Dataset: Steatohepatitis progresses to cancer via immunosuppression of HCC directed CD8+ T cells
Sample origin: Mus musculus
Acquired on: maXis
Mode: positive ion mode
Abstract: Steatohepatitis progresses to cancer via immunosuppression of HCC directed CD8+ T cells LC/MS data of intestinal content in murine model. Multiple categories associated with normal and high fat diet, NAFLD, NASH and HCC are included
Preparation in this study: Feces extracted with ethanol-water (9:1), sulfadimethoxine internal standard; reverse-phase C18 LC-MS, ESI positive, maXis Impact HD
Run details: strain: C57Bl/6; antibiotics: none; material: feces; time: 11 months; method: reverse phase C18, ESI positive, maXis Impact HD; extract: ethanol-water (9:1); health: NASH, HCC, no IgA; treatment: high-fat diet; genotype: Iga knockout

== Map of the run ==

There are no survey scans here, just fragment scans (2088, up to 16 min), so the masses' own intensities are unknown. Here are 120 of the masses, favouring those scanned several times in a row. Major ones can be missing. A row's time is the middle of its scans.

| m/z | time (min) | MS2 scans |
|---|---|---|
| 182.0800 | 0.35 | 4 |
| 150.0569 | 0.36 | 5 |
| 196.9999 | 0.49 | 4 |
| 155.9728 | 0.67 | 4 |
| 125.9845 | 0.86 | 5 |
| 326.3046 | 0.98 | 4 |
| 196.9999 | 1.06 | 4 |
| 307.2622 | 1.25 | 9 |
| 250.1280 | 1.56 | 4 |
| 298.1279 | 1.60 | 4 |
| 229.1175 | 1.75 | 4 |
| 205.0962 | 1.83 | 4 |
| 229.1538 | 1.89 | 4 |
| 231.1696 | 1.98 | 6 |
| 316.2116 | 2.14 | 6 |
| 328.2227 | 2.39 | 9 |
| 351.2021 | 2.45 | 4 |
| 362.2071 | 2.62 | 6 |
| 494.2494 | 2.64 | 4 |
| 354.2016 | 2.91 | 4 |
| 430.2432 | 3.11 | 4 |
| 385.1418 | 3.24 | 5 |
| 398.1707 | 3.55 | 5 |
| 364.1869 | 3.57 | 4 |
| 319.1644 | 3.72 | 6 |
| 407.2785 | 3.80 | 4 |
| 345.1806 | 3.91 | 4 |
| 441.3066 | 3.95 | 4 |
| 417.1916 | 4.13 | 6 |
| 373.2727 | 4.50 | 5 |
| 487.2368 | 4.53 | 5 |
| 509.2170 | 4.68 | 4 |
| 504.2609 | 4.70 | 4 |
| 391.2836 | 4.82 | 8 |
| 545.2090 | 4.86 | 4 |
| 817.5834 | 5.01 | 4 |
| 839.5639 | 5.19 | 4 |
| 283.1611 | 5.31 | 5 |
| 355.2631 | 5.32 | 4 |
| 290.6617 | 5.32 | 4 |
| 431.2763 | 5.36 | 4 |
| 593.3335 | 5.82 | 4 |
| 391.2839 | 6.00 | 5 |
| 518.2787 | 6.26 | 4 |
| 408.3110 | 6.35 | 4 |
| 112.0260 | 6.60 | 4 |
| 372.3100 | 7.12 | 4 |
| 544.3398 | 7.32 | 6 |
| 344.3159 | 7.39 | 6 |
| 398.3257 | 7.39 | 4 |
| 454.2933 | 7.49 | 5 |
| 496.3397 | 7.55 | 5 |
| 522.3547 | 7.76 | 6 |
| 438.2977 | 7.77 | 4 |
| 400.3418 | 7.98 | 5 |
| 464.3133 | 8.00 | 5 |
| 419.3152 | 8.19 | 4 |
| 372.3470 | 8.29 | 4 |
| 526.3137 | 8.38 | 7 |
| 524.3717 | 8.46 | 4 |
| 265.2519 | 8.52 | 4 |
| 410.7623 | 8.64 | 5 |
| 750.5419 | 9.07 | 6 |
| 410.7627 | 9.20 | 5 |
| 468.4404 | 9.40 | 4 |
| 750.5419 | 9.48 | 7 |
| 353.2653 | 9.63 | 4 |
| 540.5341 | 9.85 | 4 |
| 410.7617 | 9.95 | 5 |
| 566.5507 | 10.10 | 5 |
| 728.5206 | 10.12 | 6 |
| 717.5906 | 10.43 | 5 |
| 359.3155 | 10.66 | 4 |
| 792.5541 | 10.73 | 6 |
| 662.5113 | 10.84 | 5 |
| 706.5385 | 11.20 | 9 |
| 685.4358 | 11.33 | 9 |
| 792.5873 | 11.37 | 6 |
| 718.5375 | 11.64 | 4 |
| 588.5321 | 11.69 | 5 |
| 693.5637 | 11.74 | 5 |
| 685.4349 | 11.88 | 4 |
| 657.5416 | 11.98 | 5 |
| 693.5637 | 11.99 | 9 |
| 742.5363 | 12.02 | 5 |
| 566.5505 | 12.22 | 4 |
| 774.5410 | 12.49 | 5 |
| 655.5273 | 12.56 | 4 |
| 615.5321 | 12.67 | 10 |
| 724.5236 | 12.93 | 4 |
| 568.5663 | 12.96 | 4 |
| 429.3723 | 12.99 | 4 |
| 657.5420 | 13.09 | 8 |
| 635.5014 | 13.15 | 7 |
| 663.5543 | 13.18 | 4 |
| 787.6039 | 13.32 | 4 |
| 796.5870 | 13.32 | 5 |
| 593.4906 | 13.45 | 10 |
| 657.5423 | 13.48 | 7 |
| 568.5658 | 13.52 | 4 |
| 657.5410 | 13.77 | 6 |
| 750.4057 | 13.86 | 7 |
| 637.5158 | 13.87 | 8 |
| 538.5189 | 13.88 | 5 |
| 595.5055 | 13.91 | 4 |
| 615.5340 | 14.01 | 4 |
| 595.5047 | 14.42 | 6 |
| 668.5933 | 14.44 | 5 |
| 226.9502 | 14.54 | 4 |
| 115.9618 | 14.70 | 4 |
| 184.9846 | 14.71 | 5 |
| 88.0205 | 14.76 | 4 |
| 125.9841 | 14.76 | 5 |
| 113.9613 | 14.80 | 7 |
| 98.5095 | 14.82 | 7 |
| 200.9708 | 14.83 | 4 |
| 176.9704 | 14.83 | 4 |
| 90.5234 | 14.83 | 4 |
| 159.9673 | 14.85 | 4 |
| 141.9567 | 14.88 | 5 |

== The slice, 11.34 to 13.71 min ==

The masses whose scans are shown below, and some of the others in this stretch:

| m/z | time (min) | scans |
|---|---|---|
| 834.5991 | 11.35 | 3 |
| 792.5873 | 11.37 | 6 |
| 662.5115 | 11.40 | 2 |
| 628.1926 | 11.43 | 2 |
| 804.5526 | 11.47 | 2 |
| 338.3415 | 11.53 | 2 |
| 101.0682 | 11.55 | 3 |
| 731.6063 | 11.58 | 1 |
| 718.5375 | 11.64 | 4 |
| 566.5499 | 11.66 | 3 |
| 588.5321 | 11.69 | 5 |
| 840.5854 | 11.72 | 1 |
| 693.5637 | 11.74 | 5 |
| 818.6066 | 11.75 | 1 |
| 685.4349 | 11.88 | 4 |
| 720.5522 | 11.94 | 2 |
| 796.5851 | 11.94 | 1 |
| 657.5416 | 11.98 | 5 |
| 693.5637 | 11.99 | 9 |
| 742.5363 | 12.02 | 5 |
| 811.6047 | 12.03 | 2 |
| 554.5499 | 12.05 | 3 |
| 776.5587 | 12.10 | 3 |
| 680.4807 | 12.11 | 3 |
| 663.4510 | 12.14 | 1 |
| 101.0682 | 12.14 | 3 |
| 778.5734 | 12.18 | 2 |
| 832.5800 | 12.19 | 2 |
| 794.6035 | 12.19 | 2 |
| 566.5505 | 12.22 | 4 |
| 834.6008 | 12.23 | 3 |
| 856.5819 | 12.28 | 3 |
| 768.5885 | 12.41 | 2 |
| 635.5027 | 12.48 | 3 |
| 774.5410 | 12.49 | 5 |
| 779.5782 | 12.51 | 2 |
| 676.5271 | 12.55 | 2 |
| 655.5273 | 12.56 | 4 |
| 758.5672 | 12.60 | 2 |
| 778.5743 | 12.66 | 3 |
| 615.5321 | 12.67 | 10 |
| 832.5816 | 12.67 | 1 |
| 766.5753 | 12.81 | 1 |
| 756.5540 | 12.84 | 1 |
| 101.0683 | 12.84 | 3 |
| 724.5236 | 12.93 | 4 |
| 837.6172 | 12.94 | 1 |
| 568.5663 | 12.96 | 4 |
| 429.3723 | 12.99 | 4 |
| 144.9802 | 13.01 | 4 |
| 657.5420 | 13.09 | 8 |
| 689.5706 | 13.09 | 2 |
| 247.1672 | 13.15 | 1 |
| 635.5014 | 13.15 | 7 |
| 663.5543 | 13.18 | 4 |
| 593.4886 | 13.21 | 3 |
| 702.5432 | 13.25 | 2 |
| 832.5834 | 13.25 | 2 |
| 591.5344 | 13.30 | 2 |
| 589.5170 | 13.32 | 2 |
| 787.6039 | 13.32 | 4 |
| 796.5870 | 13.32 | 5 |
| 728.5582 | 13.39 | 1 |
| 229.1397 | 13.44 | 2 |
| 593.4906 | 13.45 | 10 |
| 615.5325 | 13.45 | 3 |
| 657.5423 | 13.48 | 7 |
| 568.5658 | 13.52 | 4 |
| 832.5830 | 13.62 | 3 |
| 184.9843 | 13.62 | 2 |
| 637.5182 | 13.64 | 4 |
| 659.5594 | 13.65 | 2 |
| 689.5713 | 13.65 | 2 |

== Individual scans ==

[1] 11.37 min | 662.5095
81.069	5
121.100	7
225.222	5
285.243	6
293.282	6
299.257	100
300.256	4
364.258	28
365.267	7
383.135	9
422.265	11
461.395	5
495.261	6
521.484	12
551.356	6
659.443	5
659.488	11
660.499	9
Likely the lipid PE O-31:1 (C36H72NO7P, [M+H]+). Confidence 0.75.
Peaks: m/z 422.265 C20H41NO6P+ | m/z 364.258 C22H36O4+• | m/z 299.257 C18H35O3+ | m/z 293.282 C20H37O+ | m/z 285.243 C17H33O3+ | m/z 225.222 C15H29O+

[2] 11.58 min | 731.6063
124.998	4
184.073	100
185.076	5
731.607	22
Ion formula C41H84N2O6P+; adduct and structure open. Confidence 1.00. Likely class: Sphingolipids.
Peaks: m/z 731.607 C41H84N2O6P+ precursor | m/z 184.073 C5H15NO4P+

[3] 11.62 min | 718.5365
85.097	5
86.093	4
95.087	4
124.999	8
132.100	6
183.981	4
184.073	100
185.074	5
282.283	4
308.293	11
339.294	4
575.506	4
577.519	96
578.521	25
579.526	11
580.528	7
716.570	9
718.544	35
Ion formula C39H77NO8P+; adduct and structure open. Confidence 1.00. Likely class: Glycerophospholipids.
Peaks: m/z 718.544 C39H77NO8P+ precursor | m/z 580.528 C36H70NO4+ | m/z 577.519 C37H69O4+ | m/z 575.506 C37H67O4+ | m/z 308.293 C20H38NO+ | m/z 184.073 C5H15NO4P+ | m/z 124.999 C2H6O4P+

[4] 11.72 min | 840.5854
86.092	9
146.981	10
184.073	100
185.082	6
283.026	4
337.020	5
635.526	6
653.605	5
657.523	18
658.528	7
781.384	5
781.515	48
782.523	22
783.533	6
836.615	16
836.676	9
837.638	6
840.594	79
Best ion formula, uncertain: C48H84NNaO7P+. Confidence 0.58. Likely class: Glycerophospholipids.
Peaks: m/z 840.594 C48H84NNaO7P+ precursor | m/z 783.533 C45H77NaO7P+ (loss of C3H7N) | m/z 782.523 C45H76NaO7P+• | m/z 781.515 C45H75NaO7P+ (loss of C3H9N) | m/z 185.082 C9H13O4+ | m/z 146.981 C2H5NaO4P+

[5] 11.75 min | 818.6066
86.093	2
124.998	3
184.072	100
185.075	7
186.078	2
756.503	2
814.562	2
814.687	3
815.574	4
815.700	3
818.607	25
[M+H]+ of PC O-40:7, C48H84NO7P (rule-based lipid annotation).
Peaks: m/z 818.607 C48H85NO7P+ precursor | m/z 184.072 C5H15NO4P+

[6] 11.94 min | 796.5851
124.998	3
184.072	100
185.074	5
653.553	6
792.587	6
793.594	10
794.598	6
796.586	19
Ion formula C45H83NO8P+; adduct and structure open. Confidence 0.99. Likely class: Glycerophospholipids.
Peaks: m/z 796.586 C45H83NO8P+ precursor | m/z 653.553 C43H73O4+ | m/z 184.072 C5H15NO4P+

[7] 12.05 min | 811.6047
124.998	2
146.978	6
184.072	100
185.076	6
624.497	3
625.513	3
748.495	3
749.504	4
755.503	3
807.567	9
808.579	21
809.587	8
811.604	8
Likely the lipid PC 38:4 (C46H84NO8P, [M+H]+). What was isolated is the M+1 isotope of that ion. Confidence 0.83.

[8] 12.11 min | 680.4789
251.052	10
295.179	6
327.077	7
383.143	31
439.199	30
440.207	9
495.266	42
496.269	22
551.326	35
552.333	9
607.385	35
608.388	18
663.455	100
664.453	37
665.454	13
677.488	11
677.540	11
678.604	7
Ion formula C42H67NO4P+; adduct and structure open. Confidence 0.94. Likely class: Organic phosphoric acids and derivatives.
Peaks: m/z 664.453 C41H63NO4P+ (loss of CH4) | m/z 663.455 C42H64O4P+ (loss of NH3) | m/z 551.326 C34H48O4P+ | m/z 495.266 C30H40O4P+ | m/z 383.143 C22H24O4P+ | m/z 327.077 C18H16O4P+

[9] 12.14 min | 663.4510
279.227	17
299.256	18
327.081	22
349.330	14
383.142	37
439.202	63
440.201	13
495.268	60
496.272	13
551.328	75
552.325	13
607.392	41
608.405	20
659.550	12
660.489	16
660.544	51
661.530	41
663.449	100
Tentatively Tris(2,4-di-tert-butylphenyl)phosphate, CC(C)(C)c1ccc(OP(=O)(Oc2ccc(C(C)(C)C)cc2C(C)(C)C)Oc2ccc(C(C)(C)C)cc2C(C)(C)C)c(C(C)(C)C)c1 or a related isomer (C42H63O4P, [M+H]+).

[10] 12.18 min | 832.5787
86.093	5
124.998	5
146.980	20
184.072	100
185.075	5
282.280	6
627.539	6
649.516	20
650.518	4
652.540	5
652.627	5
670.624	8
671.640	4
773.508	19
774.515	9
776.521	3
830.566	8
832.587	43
Best ion formula, uncertain: C46H84NNaO8P+. Confidence 0.61. Likely class: Glycerophospholipids.
Peaks: m/z 832.587 C46H84NNaO8P+ precursor | m/z 773.508 C43H75NaO8P+ (loss of C3H9N) | m/z 652.627 C41H82NO4+ | m/z 282.280 C18H36NO+ | m/z 146.980 C2H5NaO4P+

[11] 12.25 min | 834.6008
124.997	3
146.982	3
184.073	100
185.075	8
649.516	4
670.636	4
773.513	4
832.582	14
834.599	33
Lipid PC 40:6 (C48H84NO8P, [M+H]+); chains and positions are not fixed. Confidence 0.96.
Peaks: m/z 834.599 C48H85NO8P+ precursor | m/z 184.073 C5H15NO4P+

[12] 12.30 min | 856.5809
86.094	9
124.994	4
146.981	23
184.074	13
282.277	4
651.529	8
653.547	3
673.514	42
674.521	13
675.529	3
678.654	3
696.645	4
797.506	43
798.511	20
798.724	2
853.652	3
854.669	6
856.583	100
Comes out with scan 11, and the two masses fit one molecule, C48H84NO8P, as [M+H]+ there and [M+Na]+ here. A weak lead: PC 40:6, C48H84NO8P, [M+Na]+. Confidence 0.54.
Peaks: m/z 856.583 C48H84NNaO8P+ precursor | m/z 797.506 C45H75NaO8P+ (loss of C3H9N) | m/z 696.645 C47H84O3+• | m/z 674.521 C39H74NNaO4P+ | m/z 282.277 C18H36NO+ | m/z 146.981 C2H5NaO4P+

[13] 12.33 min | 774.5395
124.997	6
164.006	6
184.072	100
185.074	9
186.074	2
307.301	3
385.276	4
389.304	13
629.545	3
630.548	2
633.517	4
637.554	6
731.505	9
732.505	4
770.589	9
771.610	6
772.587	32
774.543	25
Ion formula C43H78NNaO7P+; adduct and structure open. Confidence 0.98. Likely class: Glycerophospholipids. Another ion of the same compound would help confirm this.
Peaks: m/z 774.543 C43H78NNaO7P+ precursor | m/z 637.554 C41H74NaO3+

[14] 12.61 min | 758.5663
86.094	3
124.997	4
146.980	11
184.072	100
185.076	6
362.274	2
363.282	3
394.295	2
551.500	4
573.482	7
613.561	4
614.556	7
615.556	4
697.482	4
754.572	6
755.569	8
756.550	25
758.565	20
Ion formula C42H81NO8P+; adduct and structure open. Confidence 0.96. Likely class: Glycerophospholipids.
Peaks: m/z 758.565 C42H81NO8P+ precursor

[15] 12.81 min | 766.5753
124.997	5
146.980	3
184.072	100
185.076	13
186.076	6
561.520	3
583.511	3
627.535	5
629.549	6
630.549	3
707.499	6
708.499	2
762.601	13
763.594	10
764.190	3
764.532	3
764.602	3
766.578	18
Ion formula C44H81NO7P+; adduct and structure open. Confidence 1.00. Likely class: Glycerophospholipids.
Peaks: m/z 766.578 C44H81NO7P+ precursor | m/z 707.499 C41H72O7P+ (loss of C3H9N) | m/z 629.549 C41H73O4+ | m/z 627.535 C41H71O4+ | m/z 184.072 C5H15NO4P+

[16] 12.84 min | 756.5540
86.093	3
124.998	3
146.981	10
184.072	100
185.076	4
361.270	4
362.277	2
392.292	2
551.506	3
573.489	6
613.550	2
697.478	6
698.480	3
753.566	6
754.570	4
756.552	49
Ion C42H79NO8P+, likely [M+H]+ of C42H78NO8P; structure open. Confidence 0.94. Likely class: Glycerophospholipids.
Peaks: m/z 756.552 C42H79NO8P+ precursor | m/z 697.478 C39H70O8P+ (loss of C3H9N) | m/z 573.489 C37H65O4+ | m/z 184.072 C5H15NO4P+

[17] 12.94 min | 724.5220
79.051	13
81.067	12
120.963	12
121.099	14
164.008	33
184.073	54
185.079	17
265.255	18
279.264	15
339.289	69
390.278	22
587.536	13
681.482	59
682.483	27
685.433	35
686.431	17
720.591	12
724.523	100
Ion formula C39H76NNaO7P+; adduct and structure open. Confidence 0.94. Likely class: Glycerophospholipids. Another ion of the same compound would help confirm this.
Peaks: m/z 724.523 C39H76NNaO7P+ precursor | m/z 681.482 C37H71NaO7P+ (loss of C2H5N) | m/z 587.536 C37H72NaO3+ | m/z 279.264 C17H36NaO+ | m/z 164.008 C2H8NNaO4P+

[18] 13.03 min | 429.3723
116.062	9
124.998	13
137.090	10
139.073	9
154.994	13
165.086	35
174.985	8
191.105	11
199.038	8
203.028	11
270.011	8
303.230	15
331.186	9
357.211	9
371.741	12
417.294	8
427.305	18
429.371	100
Best ion formula, uncertain: C29H49O2+.

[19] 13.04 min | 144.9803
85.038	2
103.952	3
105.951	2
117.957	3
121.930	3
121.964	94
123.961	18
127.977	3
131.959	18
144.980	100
Likely inorganic or metal-containing ion. Confidence 0.80.

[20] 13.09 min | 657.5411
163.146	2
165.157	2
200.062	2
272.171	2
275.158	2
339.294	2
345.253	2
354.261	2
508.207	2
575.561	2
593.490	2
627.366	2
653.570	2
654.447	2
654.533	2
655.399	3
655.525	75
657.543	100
Best ion formula, uncertain: C40H74NaO5+. This scan alone may not settle the call.

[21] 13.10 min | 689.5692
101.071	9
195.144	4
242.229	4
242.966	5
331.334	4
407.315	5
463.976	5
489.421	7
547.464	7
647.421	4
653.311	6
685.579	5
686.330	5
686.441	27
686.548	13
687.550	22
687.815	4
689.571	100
Best ion formula, uncertain: C43H77O6+.

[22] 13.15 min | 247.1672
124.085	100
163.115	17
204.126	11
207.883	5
Best ion formula, uncertain: C12H19N6+. This scan alone may not settle the call. Some main peaks are unassigned, so the spectrum may be mixed.

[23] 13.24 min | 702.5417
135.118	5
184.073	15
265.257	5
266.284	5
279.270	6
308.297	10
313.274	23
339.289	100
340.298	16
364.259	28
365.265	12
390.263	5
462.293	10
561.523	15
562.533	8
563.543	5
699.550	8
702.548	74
Ion formula C39H77NO7P+; adduct and structure open. Confidence 0.96. Likely class: Glycerophospholipids.
Peaks: m/z 702.548 C39H77NO7P+ precursor | m/z 563.543 C37H71O3+ | m/z 562.533 C33H73NO3P+ | m/z 561.523 C37H69O3+ | m/z 364.259 C18H39NO4P+ | m/z 340.298 C24H38N+ | m/z 339.289 C21H39O3+ | m/z 313.274 C19H37O3+ | m/z 279.270 C19H35O+ | m/z 266.284 C18H36N+ | m/z 184.073 C5H15NO4P+ | m/z 135.118 C10H15+

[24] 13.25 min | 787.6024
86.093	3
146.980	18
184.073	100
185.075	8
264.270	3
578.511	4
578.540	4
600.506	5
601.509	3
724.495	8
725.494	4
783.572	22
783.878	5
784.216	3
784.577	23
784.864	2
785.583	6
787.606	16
Ion formula C44H85NO8P+; adduct and structure open. Confidence 0.94. Likely class: Glycerophospholipids. What was isolated is the M+1 isotope of that ion.

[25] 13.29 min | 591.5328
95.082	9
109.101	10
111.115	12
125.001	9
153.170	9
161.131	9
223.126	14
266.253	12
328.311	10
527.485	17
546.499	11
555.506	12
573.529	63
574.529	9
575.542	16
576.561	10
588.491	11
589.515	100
Best ion formula, uncertain: C38H71O4+.

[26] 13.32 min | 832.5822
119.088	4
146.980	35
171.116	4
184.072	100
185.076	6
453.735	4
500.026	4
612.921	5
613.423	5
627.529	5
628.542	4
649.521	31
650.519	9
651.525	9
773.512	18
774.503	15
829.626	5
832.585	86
Best ion formula, uncertain: C46H84NNaO8P+. Confidence 0.61. Likely class: Glycerophospholipids.
Peaks: m/z 832.585 C46H84NNaO8P+ precursor | m/z 774.503 C42H74NNaO8P+ (loss of C4H10) | m/z 773.512 C43H75NaO8P+ (loss of C3H9N) | m/z 184.072 C10H11NNaO+

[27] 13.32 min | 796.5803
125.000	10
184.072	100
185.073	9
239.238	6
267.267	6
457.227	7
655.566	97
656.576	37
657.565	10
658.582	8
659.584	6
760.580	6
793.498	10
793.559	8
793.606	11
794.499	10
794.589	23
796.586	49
Ion formula C45H83NO8P+; adduct and structure open. Confidence 0.97. Likely class: Glycerophospholipids.
Peaks: m/z 796.586 C45H83NO8P+ precursor | m/z 656.576 C39H79NO4P+ | m/z 655.566 C43H75O4+ | m/z 267.267 C18H35O+ | m/z 239.238 C16H31O+ | m/z 184.072 C5H15NO4P+ | m/z 125.000 C2H6O4P+

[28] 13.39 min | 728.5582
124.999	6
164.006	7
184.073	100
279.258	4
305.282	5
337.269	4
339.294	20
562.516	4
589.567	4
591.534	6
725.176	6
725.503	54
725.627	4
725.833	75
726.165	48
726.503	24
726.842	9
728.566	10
Best ion formula, uncertain: C41H79NO7P+. Some main peaks are unassigned, so the spectrum may be mixed.

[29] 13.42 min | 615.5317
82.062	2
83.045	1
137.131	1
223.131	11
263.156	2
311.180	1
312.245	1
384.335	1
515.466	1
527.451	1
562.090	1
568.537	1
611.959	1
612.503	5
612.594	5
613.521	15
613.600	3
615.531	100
Best ion formula, uncertain: C40H71O4+. This scan alone may not settle the call.

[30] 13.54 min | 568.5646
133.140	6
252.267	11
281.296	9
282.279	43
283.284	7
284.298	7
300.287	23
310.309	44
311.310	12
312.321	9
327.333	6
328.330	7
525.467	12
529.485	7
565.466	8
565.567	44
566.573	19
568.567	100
Best ion formula, uncertain: C36H74NO3+.

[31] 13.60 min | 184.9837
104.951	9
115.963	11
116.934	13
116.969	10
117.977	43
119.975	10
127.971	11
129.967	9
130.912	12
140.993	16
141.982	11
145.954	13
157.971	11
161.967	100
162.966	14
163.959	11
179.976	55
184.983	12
Likely inorganic or metal-containing ion. This scan alone may not settle the call. Confidence 0.68.

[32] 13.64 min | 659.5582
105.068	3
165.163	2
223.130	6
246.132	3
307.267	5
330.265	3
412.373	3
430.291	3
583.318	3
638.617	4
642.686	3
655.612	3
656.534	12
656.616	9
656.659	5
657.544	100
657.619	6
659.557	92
Likely inorganic or metal-containing ion. Confidence 0.80.

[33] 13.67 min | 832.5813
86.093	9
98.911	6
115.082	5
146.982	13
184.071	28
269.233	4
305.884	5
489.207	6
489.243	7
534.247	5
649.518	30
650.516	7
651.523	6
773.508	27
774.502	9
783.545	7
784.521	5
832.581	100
Best ion formula, uncertain: C46H84NNaO8P+. Confidence 0.75. Likely class: Glycerophospholipids.
Peaks: m/z 832.581 C46H84NNaO8P+ precursor | m/z 774.502 C42H74NNaO8P+ (loss of C4H10) | m/z 773.508 C43H75NaO8P+ (loss of C3H9N) | m/z 146.982 C2H5NaO4P+

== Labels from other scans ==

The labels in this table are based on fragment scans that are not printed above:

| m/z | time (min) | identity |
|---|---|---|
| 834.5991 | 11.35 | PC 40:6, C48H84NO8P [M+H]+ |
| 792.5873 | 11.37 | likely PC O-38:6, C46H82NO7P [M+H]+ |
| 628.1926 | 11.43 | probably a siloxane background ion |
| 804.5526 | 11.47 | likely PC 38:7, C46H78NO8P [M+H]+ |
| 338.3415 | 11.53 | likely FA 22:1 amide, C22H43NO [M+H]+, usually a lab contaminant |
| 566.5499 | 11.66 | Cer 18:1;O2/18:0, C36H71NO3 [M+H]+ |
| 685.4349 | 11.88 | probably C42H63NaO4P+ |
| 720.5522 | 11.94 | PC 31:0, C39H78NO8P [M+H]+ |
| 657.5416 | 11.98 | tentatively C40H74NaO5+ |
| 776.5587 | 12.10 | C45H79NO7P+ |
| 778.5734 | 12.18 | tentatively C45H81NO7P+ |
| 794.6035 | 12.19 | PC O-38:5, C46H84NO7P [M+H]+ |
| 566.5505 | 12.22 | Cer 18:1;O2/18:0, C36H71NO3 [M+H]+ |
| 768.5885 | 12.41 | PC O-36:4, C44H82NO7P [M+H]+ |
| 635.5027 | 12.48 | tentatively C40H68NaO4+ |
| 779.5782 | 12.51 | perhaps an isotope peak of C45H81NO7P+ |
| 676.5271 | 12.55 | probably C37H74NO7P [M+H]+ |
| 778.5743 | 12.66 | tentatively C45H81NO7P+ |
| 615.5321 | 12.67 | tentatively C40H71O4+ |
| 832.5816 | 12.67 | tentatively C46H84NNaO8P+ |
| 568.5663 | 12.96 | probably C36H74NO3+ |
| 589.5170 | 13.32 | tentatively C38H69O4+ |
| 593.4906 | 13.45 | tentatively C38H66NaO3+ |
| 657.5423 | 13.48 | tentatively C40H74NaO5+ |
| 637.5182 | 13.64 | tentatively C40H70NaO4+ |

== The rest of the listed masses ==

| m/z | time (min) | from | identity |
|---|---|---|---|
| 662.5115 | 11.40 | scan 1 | likely PE O-31:1, C36H72NO7P [M+H]+ |
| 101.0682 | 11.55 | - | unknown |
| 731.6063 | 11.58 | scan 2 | C41H84N2O6P+ |
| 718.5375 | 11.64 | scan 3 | C39H77NO8P+ |
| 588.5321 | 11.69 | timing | probably [M+Na]+ of the molecule that gives 566.5499 (Cer 18:1;O2/18:0) |
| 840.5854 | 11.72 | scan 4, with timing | probably [M+Na]+ of the molecule that gives 818.6066 (PC O-40:7) |
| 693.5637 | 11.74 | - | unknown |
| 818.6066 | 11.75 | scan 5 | PC O-40:7, C48H84NO7P [M+H]+ |
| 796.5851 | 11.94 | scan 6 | C45H83NO8P+ |
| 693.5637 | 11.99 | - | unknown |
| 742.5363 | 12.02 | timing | probably [M+Na]+ of the molecule that gives 720.5522 (PC 31:0) |
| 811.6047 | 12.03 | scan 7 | perhaps an isotope peak of C46H85NO8P+ |
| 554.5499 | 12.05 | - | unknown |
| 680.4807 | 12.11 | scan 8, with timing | probably [M+NH4]+ of the molecule that gives 663.4510 (tentatively Tris(2,4-di-tert-butylphenyl)phosphate or an isomer), usually a lab contaminant |
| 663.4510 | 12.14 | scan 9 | tentatively Tris(2,4-di-tert-butylphenyl)phosphate or an isomer, C42H63O4P [M+H]+, usually a lab contaminant |
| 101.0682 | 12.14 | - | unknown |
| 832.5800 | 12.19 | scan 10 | tentatively C46H84NNaO8P+ |
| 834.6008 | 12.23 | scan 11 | PC 40:6, C48H84NO8P [M+H]+ |
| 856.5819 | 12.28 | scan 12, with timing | probably [M+Na]+ of the molecule that gives 834.6008 (PC 40:6) |
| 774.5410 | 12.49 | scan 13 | probably C43H78NNaO7P+ |
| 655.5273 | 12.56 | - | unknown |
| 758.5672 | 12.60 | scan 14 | C42H81NO8P+ |
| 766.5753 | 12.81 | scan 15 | C44H81NO7P+ |
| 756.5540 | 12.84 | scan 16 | probably C42H78NO8P [M+H]+ |
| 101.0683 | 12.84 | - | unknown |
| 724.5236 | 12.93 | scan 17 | probably C39H76NNaO7P+ |
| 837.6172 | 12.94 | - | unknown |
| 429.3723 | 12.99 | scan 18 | tentatively C29H49O2+ |
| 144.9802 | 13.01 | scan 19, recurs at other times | probably an inorganic or metal-containing ion (perhaps background, or a peak's tail) |
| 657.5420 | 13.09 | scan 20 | tentatively C40H74NaO5+ |
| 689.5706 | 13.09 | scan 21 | tentatively C43H77O6+ |
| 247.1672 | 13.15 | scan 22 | tentatively C12H19N6+ (the spectrum may be mixed) |
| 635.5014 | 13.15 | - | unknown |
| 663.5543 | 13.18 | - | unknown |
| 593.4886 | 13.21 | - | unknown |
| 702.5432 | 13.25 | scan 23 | C39H77NO7P+ |
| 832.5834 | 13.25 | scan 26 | tentatively C46H84NNaO8P+ |
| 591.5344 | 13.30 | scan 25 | tentatively C38H71O4+ |
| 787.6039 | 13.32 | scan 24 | perhaps an isotope peak of C44H85NO8P+ |
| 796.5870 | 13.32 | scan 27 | C45H83NO8P+ |
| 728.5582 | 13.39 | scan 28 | tentatively C41H79NO7P+ (the spectrum may be mixed) |
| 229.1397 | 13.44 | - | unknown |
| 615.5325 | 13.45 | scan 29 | tentatively C40H71O4+ |
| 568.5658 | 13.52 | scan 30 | tentatively C36H74NO3+ |
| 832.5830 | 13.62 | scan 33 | tentatively C46H84NNaO8P+ |
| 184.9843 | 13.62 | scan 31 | probably an inorganic or metal-containing ion |
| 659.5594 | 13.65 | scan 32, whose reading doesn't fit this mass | unknown |
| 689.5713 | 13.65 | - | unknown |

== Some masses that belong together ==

- At 11.66 min, 2 masses probably come from one molecule, Cer 18:1;O2/18:0 (C36H71NO3): 566.5499 [M+H]+ and 588.5321 [M+Na]+.
- At 11.75 min, 2 masses probably come from one molecule, PC O-40:7 (C48H84NO7P): 818.6066 [M+H]+ and 840.5854 [M+Na]+.
- At 11.94 min, 2 masses probably come from one molecule, PC 31:0 (C39H78NO8P): 720.5522 [M+H]+ and 742.5363 [M+Na]+.
- At 12.14 min, 2 masses probably come from one molecule, tentatively Tris(2,4-di-tert-butylphenyl)phosphate or an isomer (C42H63O4P), usually a lab contaminant: 663.4510 [M+H]+ and 680.4807 [M+NH4]+.
- At 12.23 min, 2 masses probably come from one molecule, PC 40:6 (C48H84NO8P): 834.6008 [M+H]+ and 856.5819 [M+Na]+.